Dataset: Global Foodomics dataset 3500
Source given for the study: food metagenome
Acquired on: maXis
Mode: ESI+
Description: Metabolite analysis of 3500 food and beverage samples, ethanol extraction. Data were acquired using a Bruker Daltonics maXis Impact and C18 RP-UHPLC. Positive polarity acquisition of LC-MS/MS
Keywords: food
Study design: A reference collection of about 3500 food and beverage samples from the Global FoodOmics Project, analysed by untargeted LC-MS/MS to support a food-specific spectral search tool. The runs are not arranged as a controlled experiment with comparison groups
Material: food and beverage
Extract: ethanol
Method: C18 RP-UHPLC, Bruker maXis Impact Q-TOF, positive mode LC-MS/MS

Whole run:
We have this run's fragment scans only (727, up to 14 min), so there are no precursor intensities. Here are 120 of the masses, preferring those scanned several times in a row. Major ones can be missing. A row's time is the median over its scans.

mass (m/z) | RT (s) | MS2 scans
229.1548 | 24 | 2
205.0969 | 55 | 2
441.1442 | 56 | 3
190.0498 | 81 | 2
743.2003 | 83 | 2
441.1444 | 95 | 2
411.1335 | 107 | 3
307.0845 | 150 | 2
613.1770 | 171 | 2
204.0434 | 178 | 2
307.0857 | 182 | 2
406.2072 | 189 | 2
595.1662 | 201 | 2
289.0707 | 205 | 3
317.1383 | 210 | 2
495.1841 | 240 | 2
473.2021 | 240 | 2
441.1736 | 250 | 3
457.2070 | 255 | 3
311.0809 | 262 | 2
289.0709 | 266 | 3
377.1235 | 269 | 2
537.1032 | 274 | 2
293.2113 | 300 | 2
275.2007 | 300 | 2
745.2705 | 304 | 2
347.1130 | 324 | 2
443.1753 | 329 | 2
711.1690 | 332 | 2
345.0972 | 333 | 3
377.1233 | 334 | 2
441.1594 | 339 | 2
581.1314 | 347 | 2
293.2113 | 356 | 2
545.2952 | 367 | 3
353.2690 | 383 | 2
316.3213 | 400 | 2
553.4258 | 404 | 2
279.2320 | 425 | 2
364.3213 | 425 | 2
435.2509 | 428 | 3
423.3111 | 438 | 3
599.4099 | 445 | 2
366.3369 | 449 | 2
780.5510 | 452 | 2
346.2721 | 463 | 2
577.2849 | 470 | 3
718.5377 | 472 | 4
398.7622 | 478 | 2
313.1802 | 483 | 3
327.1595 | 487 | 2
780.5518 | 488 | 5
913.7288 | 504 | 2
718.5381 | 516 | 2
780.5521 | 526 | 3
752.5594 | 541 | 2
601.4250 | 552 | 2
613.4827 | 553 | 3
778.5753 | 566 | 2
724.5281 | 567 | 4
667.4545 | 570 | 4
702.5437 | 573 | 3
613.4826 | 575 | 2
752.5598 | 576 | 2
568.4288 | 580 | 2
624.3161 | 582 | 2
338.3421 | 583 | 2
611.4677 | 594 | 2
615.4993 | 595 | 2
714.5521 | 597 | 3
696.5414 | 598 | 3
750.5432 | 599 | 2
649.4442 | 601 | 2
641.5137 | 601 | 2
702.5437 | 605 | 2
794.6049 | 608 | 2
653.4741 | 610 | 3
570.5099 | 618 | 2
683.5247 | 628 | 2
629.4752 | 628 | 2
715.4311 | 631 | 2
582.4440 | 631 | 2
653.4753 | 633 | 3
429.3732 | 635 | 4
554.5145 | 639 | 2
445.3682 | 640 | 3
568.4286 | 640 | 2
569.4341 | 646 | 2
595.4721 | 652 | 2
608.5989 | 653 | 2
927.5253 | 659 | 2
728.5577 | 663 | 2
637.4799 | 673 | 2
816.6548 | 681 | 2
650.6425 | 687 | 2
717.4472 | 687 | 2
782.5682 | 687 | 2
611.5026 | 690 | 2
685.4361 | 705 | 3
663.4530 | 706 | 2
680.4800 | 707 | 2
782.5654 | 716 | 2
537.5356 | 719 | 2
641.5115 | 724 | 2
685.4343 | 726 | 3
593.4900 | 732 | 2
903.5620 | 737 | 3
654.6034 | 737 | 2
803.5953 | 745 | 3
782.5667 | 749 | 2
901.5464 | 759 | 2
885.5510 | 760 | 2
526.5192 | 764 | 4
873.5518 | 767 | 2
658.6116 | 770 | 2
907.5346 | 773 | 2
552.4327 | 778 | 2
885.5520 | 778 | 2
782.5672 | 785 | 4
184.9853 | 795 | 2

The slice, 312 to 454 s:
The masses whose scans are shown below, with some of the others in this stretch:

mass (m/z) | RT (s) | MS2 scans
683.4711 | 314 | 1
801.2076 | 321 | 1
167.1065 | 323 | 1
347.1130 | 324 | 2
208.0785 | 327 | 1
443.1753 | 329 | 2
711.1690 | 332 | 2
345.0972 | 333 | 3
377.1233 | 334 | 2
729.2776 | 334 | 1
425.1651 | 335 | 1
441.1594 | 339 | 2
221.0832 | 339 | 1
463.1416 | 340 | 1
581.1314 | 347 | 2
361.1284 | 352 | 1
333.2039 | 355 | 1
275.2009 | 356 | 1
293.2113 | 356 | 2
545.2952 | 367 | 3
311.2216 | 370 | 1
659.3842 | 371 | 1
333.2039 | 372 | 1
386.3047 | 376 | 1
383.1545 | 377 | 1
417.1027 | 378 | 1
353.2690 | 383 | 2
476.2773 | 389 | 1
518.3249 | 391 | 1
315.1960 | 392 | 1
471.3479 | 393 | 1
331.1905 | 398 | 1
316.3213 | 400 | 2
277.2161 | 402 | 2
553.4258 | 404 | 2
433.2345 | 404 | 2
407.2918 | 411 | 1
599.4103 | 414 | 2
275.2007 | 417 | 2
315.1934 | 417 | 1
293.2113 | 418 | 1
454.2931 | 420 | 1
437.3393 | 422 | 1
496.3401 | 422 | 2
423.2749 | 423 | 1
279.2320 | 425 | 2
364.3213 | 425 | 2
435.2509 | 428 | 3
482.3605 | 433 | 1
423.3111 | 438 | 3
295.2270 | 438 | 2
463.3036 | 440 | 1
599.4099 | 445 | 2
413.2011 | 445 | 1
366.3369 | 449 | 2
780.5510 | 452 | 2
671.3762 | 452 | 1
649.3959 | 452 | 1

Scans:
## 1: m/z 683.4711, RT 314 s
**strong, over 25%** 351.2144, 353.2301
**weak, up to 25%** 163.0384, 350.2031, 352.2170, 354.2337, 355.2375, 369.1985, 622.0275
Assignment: Best ion formula, uncertain: C36H68NaO10+. Estimated probability 0.52.
Peaks:
- m/z 351.2144 C18H32NaO5+
- m/z 353.2301 C18H34NaO5+

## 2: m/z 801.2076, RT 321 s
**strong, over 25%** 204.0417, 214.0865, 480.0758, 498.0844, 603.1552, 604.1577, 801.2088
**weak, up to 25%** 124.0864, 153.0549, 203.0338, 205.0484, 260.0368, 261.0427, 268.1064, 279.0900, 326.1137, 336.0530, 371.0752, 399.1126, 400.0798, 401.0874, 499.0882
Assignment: Small ions: 153.0549 C8H9O3+, 124.0864 C6H10N3+. Formula: undetermined. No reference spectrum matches.

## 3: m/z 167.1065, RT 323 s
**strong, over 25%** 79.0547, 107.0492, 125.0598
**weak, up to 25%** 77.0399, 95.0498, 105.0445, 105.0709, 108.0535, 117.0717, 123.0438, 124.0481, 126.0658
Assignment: Likely formula C10H14O2 ([M+H]+, ion C10H15O2+). Estimated probability 0.94.
Peaks:
- m/z 79.0547 C6H7+
- m/z 95.0498 C6H7O+
- m/z 107.0492 C7H7O+
- m/z 123.0438 C7H7O2+
- m/z 125.0598 C7H9O2+
Structure candidates for C10H14O2 [M+H]+, most likely first:
- 4-(3-hydroxybutyl)phenol, CC(O)CCc1ccc(O)cc1 23%
- other 77%

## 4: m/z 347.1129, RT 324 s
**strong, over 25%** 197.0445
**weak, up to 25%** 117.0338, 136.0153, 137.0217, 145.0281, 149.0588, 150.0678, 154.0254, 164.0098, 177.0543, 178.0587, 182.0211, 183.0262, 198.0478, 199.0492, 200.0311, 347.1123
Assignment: Likely formula C18H18O7 ([M+H]+, ion C18H19O7+). Estimated probability 1.00. Likely class: Flavonoids.
Peaks:
- m/z 145.0281 C9H5O2+
- m/z 177.0543 C10H9O3+
- m/z 182.0211 C8H6O5+•
- m/z 197.0445 C9H9O5+
- m/z 347.1123 C18H19O7+ precursor
Structure candidates for C18H18O7 [M+H]+, most likely first:
- COc1cc(C2CC(=O)c3c(cc(OC)c(OC)c3O)O2)ccc1O (in silico) 13%
- 3',5-Dihydroxy-4',6,7-trimethoxyflavanone, COc1ccc(C2CC(=O)c3c(cc(OC)c(OC)c3O)O2)cc1O 7%
- Agestricin D, COc1cc(C2CC(=O)c3c(cc(OC)c(O)c3OC)O2)ccc1O 5%
- other 75%

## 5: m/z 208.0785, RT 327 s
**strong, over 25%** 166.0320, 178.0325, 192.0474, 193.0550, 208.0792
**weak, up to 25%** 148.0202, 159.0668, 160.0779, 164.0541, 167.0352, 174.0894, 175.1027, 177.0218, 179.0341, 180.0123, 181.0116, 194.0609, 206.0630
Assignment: Likely formula C11H13NOS ([M+H]+, ion C11H14NOS+). Estimated probability 0.91.
Peaks:
- m/z 166.0320 C8H8NOS+
- m/z 178.0325 C9H8NOS+
- m/z 192.0474 C10H10NOS+
- m/z 193.0550 C10H11NOS+•
- m/z 208.0792 C11H14NOS+ precursor

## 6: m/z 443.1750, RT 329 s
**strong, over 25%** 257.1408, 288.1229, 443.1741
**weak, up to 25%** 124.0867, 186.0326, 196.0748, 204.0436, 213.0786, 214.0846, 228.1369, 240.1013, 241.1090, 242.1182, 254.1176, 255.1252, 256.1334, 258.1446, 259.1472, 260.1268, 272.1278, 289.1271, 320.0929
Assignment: Ranked ion formulas (unconfirmed): C22H27N4O4S+, score 0.73. Top candidate: [M+H]+ of C22H26N4O4S. If C22H27N4O4S+: peaks explained: 288.1229 C16H18NO4+, 272.1278 C16H18NO3+, 256.1334 C16H18NO2+, 242.1182 C15H16NO2+, 186.0326 C6H8N3O2S+, 124.0867 C6H10N3+. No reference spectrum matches.

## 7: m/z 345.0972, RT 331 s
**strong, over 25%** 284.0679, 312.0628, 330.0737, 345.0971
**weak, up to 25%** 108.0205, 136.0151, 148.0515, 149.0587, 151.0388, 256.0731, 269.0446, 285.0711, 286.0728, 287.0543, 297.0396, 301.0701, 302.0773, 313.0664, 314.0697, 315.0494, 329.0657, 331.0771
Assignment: Likely formula C18H16O7 ([M+H]+, ion C18H17O7+). Estimated probability 1.00.
Peaks:
- m/z 149.0587 C9H9O2+
- m/z 269.0446 C15H9O5+
- m/z 284.0679 C16H12O5+•
- m/z 287.0543 C15H11O6+
- m/z 297.0396 C16H9O6+
- m/z 301.0701 C16H13O6+
- m/z 312.0628 C17H12O6+•
- m/z 315.0494 C16H11O7+
- m/z 329.0657 C17H13O7+
- m/z 330.0737 C17H14O7+•
- m/z 345.0971 C18H17O7+ precursor
Structure candidates for C18H16O7 [M+H]+, most likely first:
- Cirsilineol, COc1cc(-c2cc(=O)c3c(O)c(OC)c(OC)cc3o2)ccc1O 50%
- Eupatorin, COc1ccc(-c2cc(=O)c3c(O)c(OC)c(OC)cc3o2)cc1O 31%
- other 19%

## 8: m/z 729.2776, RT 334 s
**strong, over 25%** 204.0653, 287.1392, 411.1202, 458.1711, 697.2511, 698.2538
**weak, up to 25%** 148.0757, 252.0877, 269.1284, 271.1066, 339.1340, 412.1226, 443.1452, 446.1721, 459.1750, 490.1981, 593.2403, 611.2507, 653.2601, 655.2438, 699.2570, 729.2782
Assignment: Likely Sao-PxB, C=CC1=C(C)C(=Cc2[nH]c(C3c4[nH]c(Cc5[nH]c(C=O)c(C)c5CCOC(=O)CC(=O)O)c(C)c4C(=O)C3C(=O)OC)c(CCC(=O)O)c2C)NC1=O (C38H40N4O11, [M+H]+). Estimated probability 0.75. Likely class: Tetrapyrroles and derivatives.
Peaks:
- m/z 148.0757 C9H10NO+
- m/z 204.0653 C11H10NO3+
- m/z 269.1284 C16H17N2O2+
- m/z 271.1066 C15H15N2O3+
- m/z 287.1392 C16H19N2O3+
- m/z 339.1340 C19H19N2O4+
- m/z 411.1202 C24H17N3O4+•
- m/z 443.1452 C22H23N2O8+
- m/z 458.1711 C26H24N3O5+
- m/z 611.2507 C34H35N4O7+
- m/z 653.2601 C36H37N4O8+
- m/z 697.2511 C37H37N4O10+
- m/z 729.2782 C38H41N4O11+ precursor
Structure candidates for C38H40N4O11 [M+H]+, most likely first:
- Sao-PxB, C=CC1=C(C)C(=Cc2[nH]c(C3c4[nH]c(Cc5[nH]c(C=O)c(C)c5CCOC(=O)CC(=O)O)c(C)c4C(=O)C3C(=O)OC)c(CCC(=O)O)c2C)NC1=O 75%
- other 25%

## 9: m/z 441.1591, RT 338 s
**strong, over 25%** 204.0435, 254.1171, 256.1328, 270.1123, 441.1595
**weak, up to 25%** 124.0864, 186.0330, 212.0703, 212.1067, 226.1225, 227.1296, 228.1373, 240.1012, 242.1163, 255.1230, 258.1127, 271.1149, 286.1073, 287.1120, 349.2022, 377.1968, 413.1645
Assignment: Likely formula C22H24N4O4S ([M+H]+, ion C22H25N4O4S+). Estimated probability 0.88.
Peaks:
- m/z 124.0864 C6H10N3+
- m/z 227.1296 C13H15N4+
- m/z 228.1373 C15H18NO+
- m/z 258.1127 C15H16NO3+
- m/z 270.1123 C16H16NO3+
- m/z 286.1073 C16H16NO4+
- m/z 349.2022 C21H25N4O+
- m/z 377.1968 C22H25N4O2+
- m/z 413.1645 C21H25N4O3S+
- m/z 441.1595 C22H25N4O4S+ precursor

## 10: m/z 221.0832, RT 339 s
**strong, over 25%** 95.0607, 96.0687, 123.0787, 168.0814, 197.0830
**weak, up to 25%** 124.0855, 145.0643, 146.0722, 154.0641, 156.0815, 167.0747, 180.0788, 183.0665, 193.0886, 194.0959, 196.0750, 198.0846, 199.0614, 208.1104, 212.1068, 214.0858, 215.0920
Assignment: Precursor loses CO to 193.0886. Small ions: 95.0607 C5H7N2+. Formula: undetermined. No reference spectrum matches.

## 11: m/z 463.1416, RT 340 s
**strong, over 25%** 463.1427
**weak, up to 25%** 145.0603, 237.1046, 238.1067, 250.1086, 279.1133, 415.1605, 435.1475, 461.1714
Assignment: Appears at about the same time as scan 9, and together they fit one molecule, C22H24N4O4S, as [M+H]+ there and [M+Na]+ here. So this ion is probably C22H24N4NaO4S+.

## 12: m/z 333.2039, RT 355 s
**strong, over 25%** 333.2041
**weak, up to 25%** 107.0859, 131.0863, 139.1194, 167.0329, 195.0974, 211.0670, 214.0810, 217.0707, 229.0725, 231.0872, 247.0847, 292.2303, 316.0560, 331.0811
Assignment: Best ion formula, uncertain: C18H30NaO4+. A better scan would help confirm this.

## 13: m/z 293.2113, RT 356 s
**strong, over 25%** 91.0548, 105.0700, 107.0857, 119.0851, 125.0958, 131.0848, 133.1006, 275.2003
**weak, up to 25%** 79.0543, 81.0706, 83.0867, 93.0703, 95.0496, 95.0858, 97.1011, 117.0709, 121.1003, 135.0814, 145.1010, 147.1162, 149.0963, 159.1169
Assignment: Likely formula C18H28O3 ([M+H]+, ion C18H29O3+). Estimated probability 0.75.
Peaks:
- m/z 79.0543 C6H7+
- m/z 81.0706 C6H9+
- m/z 91.0548 C7H7+
- m/z 93.0703 C7H9+
- m/z 95.0496 C6H7O+
- m/z 95.0858 C7H11+
- m/z 97.1011 C7H13+
- m/z 105.0700 C8H9+
- m/z 107.0857 C8H11+
- m/z 119.0851 C9H11+
- m/z 121.1003 C9H13+
- m/z 125.0958 C8H13O+
- m/z 131.0848 C10H11+
- m/z 133.1006 C10H13+
- m/z 145.1010 C11H13+
- m/z 147.1162 C11H15+
- m/z 149.0963 C10H13O+
- m/z 159.1169 C12H15+
- m/z 275.2003 C18H27O2+

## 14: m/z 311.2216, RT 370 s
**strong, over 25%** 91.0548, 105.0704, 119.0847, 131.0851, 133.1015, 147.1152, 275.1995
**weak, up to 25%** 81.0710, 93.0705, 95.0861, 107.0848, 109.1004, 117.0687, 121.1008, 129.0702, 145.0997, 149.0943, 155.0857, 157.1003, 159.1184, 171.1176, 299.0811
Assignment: Likely formula C18H30O4 ([M+H]+, ion C18H31O4+). Estimated probability 0.72.
Peaks:
- m/z 91.0548 C7H7+
- m/z 93.0705 C7H9+
- m/z 95.0861 C7H11+
- m/z 105.0704 C8H9+
- m/z 107.0848 C8H11+
- m/z 109.1004 C8H13+
- m/z 119.0847 C9H11+
- m/z 121.1008 C9H13+
- m/z 129.0702 C10H9+
- m/z 131.0851 C10H11+
- m/z 133.1015 C10H13+
- m/z 155.0857 C12H11+
- m/z 157.1003 C12H13+
- m/z 171.1176 C13H15+
- m/z 275.1995 C18H27O2+

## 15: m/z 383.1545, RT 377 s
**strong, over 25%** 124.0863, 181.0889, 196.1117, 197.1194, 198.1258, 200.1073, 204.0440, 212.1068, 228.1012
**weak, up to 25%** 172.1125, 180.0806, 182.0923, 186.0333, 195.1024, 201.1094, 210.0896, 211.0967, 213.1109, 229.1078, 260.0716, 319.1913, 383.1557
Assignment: Best ion formula, uncertain: C20H23N4O2S+. Estimated probability 0.78.
Peaks:
- m/z 124.0863 C6H10N3+
- m/z 172.1125 C12H14N+
- m/z 181.0889 C13H11N+•
- m/z 197.1194 C14H15N+•
- m/z 200.1073 C13H14NO+
- m/z 212.1068 C14H14NO+
- m/z 228.1012 C14H14NO2+
- m/z 319.1913 C20H23N4+
- m/z 383.1557 C20H23N4O2S+ precursor

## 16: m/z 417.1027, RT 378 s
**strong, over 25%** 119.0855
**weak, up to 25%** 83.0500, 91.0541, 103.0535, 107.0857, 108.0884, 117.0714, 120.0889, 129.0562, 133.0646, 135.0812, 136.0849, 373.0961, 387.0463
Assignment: Small ions: 119.0855 C9H11+, 107.0857 C8H11+. Formula: undetermined. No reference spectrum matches.

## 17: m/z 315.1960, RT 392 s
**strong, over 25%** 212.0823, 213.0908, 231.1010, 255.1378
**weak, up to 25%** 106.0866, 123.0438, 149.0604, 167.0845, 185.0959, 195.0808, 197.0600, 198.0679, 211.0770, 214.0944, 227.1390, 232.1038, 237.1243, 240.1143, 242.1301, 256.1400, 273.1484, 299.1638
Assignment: Likely formula C20H26O3 ([M+H]+, ion C20H27O3+). Estimated probability 0.74.
Peaks:
- m/z 123.0438 C7H7O2+
- m/z 149.0604 C9H9O2+
- m/z 167.0845 C13H11+
- m/z 185.0959 C13H13O+
- m/z 198.0679 C13H10O2+•
- m/z 212.0823 C14H12O2+•
- m/z 213.0908 C14H13O2+
- m/z 231.1010 C14H15O3+
- m/z 255.1378 C17H19O2+
- m/z 273.1484 C17H21O3+
Structure candidates for C20H26O3 [M+H]+, most likely first:
- Cc1cc(O)c(C(C)C)cc1-c1cc(C(C)C)c(O)c(O)c1C 36%
- Cc1cc(O)c(C(C)C)cc1-c1cc(C(C)C)c(O)cc1CO (in silico) 4%
- other 60%

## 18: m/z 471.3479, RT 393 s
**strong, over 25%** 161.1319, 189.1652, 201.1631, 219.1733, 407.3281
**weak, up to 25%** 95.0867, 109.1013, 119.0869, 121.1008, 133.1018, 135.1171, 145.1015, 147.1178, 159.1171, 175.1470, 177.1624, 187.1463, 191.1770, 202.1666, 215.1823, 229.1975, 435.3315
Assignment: Best ion formula, uncertain: C30H47O4+. A better scan would help confirm this.

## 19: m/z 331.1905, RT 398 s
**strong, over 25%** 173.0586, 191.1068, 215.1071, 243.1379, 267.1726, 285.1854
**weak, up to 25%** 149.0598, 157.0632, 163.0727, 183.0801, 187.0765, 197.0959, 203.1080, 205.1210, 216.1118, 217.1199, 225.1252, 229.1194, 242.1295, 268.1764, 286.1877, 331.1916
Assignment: [M+H]+ of C20H26O4; a weak lead is Carnosol, CC(C)c1cc2c(c(O)c1O)C13CCCC(C)(C)C1CC2OC3=O or something close to it. A better scan would help confirm this. Estimated probability 0.55.
Peaks:
- m/z 149.0598 C9H9O2+
- m/z 173.0586 C11H9O2+
- m/z 183.0801 C13H11O+
- m/z 191.1068 C12H15O2+
- m/z 197.0959 C14H13O+
- m/z 215.1071 C14H15O2+
- m/z 243.1379 C16H19O2+
- m/z 285.1854 C19H25O2+
- m/z 331.1916 C20H27O4+ precursor
Structure candidates for C20H26O4 [M+H]+, most likely first:
- Carnosol, CC(C)c1cc2c(c(O)c1O)C13CCCC(C)(C)C1CC2OC3=O 47%
- CC(C)c1cc(O)c2c(c1O)C1CC3C(C)(C)CCCC23C(=O)O1 5%
- CC(C)c1cc2c(c(O)c1O)C1C3CCC(C)(C)C1CC2OC3=O 4%
- CC(C)c1cc2c(c(O)c1O)C1(C(=O)O)CCCC3(C)CC31CC2 3%
- other 41%

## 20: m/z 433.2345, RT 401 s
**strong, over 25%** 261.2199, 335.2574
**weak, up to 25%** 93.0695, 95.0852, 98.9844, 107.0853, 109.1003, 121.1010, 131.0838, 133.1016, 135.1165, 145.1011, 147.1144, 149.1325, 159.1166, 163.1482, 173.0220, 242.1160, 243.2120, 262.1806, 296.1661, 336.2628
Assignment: Likely formula C21H37O7P ([M+H]+, ion C21H38O7P+). Estimated probability 0.86. Likely class: Glycerophospholipids.
Peaks:
- m/z 93.0695 C7H9+
- m/z 95.0852 C7H11+
- m/z 98.9844 H4O4P+
- m/z 107.0853 C8H11+
- m/z 109.1003 C8H13+
- m/z 121.1010 C9H13+
- m/z 133.1016 C10H13+
- m/z 135.1165 C10H15+
- m/z 145.1011 C11H13+
- m/z 149.1325 C11H17+
- m/z 159.1166 C12H15+
- m/z 163.1482 C12H19+
- m/z 335.2574 C21H35O3+

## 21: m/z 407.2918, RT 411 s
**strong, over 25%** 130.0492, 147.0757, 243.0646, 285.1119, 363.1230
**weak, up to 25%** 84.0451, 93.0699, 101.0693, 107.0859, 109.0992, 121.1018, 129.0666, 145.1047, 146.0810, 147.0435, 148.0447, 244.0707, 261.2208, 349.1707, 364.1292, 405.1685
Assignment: Best ion formula, uncertain: C23H39N2O4+. Estimated probability 0.76.
Peaks:
- m/z 84.0451 C4H6NO+
- m/z 93.0699 C7H9+
- m/z 107.0859 C8H11+
- m/z 121.1018 C9H13+
- m/z 129.0666 C5H9N2O2+
- m/z 130.0492 C5H8NO3+
- m/z 146.0810 C6H12NO3+
- m/z 147.0435 C9H7O2+
- m/z 147.0757 C5H11N2O3+
- m/z 261.2208 C18H29O+

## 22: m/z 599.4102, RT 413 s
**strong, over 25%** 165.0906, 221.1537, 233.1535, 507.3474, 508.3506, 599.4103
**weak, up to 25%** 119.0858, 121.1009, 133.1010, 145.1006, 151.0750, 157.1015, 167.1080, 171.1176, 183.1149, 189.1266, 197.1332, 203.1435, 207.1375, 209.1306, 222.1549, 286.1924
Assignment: Best ion formula, uncertain: C40H55O4+. Estimated probability 0.79.
Peaks:
- m/z 119.0858 C9H11+
- m/z 121.1009 C9H13+
- m/z 133.1010 C10H13+
- m/z 145.1006 C11H13+
- m/z 151.0750 C9H11O2+
- m/z 157.1015 C12H13+
- m/z 165.0906 C10H13O2+
- m/z 171.1176 C13H15+
- m/z 189.1266 C13H17O+
- m/z 197.1332 C15H17+
- m/z 203.1435 C14H19O+
- m/z 207.1375 C13H19O2+
- m/z 221.1537 C14H21O2+
- m/z 233.1535 C15H21O2+
- m/z 286.1924 C19H26O2+•
- m/z 507.3474 C33H47O4+
- m/z 599.4103 C40H55O4+ precursor

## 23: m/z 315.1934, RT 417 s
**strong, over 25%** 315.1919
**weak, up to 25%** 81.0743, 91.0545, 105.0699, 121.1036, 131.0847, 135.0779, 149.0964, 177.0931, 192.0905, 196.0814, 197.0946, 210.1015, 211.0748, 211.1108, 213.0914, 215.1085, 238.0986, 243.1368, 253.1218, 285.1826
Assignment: Composition C18H28NaO3+; not identified further. This ion alone may not settle the call.

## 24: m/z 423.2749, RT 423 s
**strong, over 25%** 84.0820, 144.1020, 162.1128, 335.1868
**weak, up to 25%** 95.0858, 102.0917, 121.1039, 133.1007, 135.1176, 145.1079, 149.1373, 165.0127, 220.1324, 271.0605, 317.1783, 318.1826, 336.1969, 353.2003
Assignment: Small ions: 162.1128 C7H16NO3+, 144.1020 C7H14NO2+, 133.1007 C10H13+, 102.0917 C5H12NO+. Formula: undetermined. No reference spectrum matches.

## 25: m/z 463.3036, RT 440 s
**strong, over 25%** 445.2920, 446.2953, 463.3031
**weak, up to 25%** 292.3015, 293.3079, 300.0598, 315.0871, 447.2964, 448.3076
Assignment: Best ion formula, uncertain: C25H44NaO6+. Estimated probability 0.66.
Peaks:
- m/z 445.2920 C25H42NaO5+
- m/z 463.3031 C25H44NaO6+ precursor

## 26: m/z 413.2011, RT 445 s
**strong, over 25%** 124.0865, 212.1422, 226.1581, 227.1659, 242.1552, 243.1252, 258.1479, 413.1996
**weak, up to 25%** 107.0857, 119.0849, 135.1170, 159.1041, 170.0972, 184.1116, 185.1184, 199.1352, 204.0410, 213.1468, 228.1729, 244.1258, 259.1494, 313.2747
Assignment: Small ions: 135.1170 C10H15+, 124.0865 C6H10N3+, 119.0849 C9H11+, 107.0857 C8H11+. Formula: undetermined. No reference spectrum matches.

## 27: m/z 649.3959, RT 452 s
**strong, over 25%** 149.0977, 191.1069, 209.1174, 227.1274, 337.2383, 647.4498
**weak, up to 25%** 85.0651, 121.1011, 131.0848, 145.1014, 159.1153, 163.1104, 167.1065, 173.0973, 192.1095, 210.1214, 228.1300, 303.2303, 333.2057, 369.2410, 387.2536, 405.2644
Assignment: Small ions: 145.1014 C11H13+, 121.1011 C9H13+, 85.0651 C5H9O+. Formula: undetermined. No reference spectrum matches.

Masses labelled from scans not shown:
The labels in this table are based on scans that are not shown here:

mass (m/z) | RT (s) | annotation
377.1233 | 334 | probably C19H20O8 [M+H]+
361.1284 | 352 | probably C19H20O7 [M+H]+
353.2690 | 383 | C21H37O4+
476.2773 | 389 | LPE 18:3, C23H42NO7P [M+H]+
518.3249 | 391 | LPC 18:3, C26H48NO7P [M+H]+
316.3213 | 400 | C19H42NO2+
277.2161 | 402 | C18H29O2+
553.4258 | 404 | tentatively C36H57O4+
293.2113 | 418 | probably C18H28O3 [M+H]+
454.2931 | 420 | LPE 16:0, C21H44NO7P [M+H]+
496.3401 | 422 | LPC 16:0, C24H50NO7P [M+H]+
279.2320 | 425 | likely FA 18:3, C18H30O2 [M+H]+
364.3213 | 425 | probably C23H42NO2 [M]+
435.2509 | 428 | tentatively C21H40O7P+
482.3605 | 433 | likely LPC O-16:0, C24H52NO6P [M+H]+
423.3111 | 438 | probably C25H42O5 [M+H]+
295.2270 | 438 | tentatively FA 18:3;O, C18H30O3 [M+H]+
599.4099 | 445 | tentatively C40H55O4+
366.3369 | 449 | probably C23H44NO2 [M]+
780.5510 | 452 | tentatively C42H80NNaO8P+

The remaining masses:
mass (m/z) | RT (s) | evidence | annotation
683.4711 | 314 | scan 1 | tentatively C36H68NaO10+
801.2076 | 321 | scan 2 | unlabelled
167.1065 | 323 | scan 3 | probably C10H14O2 [M+H]+
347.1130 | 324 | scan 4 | probably C18H18O7 [M+H]+
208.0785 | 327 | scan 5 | probably C11H13NOS [M+H]+
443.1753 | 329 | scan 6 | unlabelled
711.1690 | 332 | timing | probably [2M+Na]+ of the molecule that gives 345.0972 (C18H16O7)
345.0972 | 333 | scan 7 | probably C18H16O7 [M+H]+
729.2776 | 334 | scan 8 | likely Sao-PxB, C38H40N4O11 [M+H]+
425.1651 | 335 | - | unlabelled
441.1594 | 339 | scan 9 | probably C22H24N4O4S [M+H]+
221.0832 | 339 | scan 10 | unlabelled
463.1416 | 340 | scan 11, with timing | probably [M+Na]+ of the molecule that gives 441.1594 (C22H24N4O4S)
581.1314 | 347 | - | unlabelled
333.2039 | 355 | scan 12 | tentatively C18H30NaO4+
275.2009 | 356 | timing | probably [M+H-H2O]+ of the molecule that gives 293.2113 (C18H28O3)
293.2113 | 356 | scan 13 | probably C18H28O3 [M+H]+
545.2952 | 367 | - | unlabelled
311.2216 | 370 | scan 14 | probably C18H30O4 [M+H]+
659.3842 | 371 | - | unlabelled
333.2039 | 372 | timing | probably [M+Na]+ of the molecule that gives 311.2216 (C18H30O4)
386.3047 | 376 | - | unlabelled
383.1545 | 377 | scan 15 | tentatively C20H23N4O2S+
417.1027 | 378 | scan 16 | unlabelled
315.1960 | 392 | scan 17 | probably C20H26O3 [M+H]+
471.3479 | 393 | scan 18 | tentatively C30H47O4+
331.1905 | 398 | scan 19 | tentatively Carnosol or an isomer, C20H26O4 [M+H]+
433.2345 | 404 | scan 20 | probably C21H37O7P [M+H]+
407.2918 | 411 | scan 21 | tentatively C23H39N2O4+
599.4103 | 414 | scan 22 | tentatively C40H55O4+
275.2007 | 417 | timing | probably [M+H-H2O]+ of the molecule that gives 293.2113 (C18H28O3)
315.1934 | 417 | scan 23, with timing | probably [M+Na]+ of the molecule that gives 293.2113 (C18H28O3)
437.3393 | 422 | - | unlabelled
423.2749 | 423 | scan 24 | unlabelled
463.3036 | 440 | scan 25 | tentatively C25H44NaO6+
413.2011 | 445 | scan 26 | unlabelled
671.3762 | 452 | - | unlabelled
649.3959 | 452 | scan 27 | unlabelled

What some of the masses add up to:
- At 333 s, 2 masses probably come from one molecule, C18H16O7: 345.0972 [M+H]+ and 711.1690 [2M+Na]+.
- At 339 s, 2 masses probably come from one molecule, C22H24N4O4S: 441.1594 [M+H]+ and 463.1416 [M+Na]+.
- At 356 s, 2 masses probably come from one molecule, C18H28O3: 293.2113 [M+H]+ and 275.2009 [M+H-H2O]+.
- At 370 s, 2 masses probably come from one molecule, C18H30O4: 311.2216 [M+H]+ and 333.2039 [M+Na]+.
- At 418 s, 3 masses probably come from one molecule, C18H28O3: 293.2113 [M+H]+, 315.1934 [M+Na]+ and 275.2007 [M+H-H2O]+.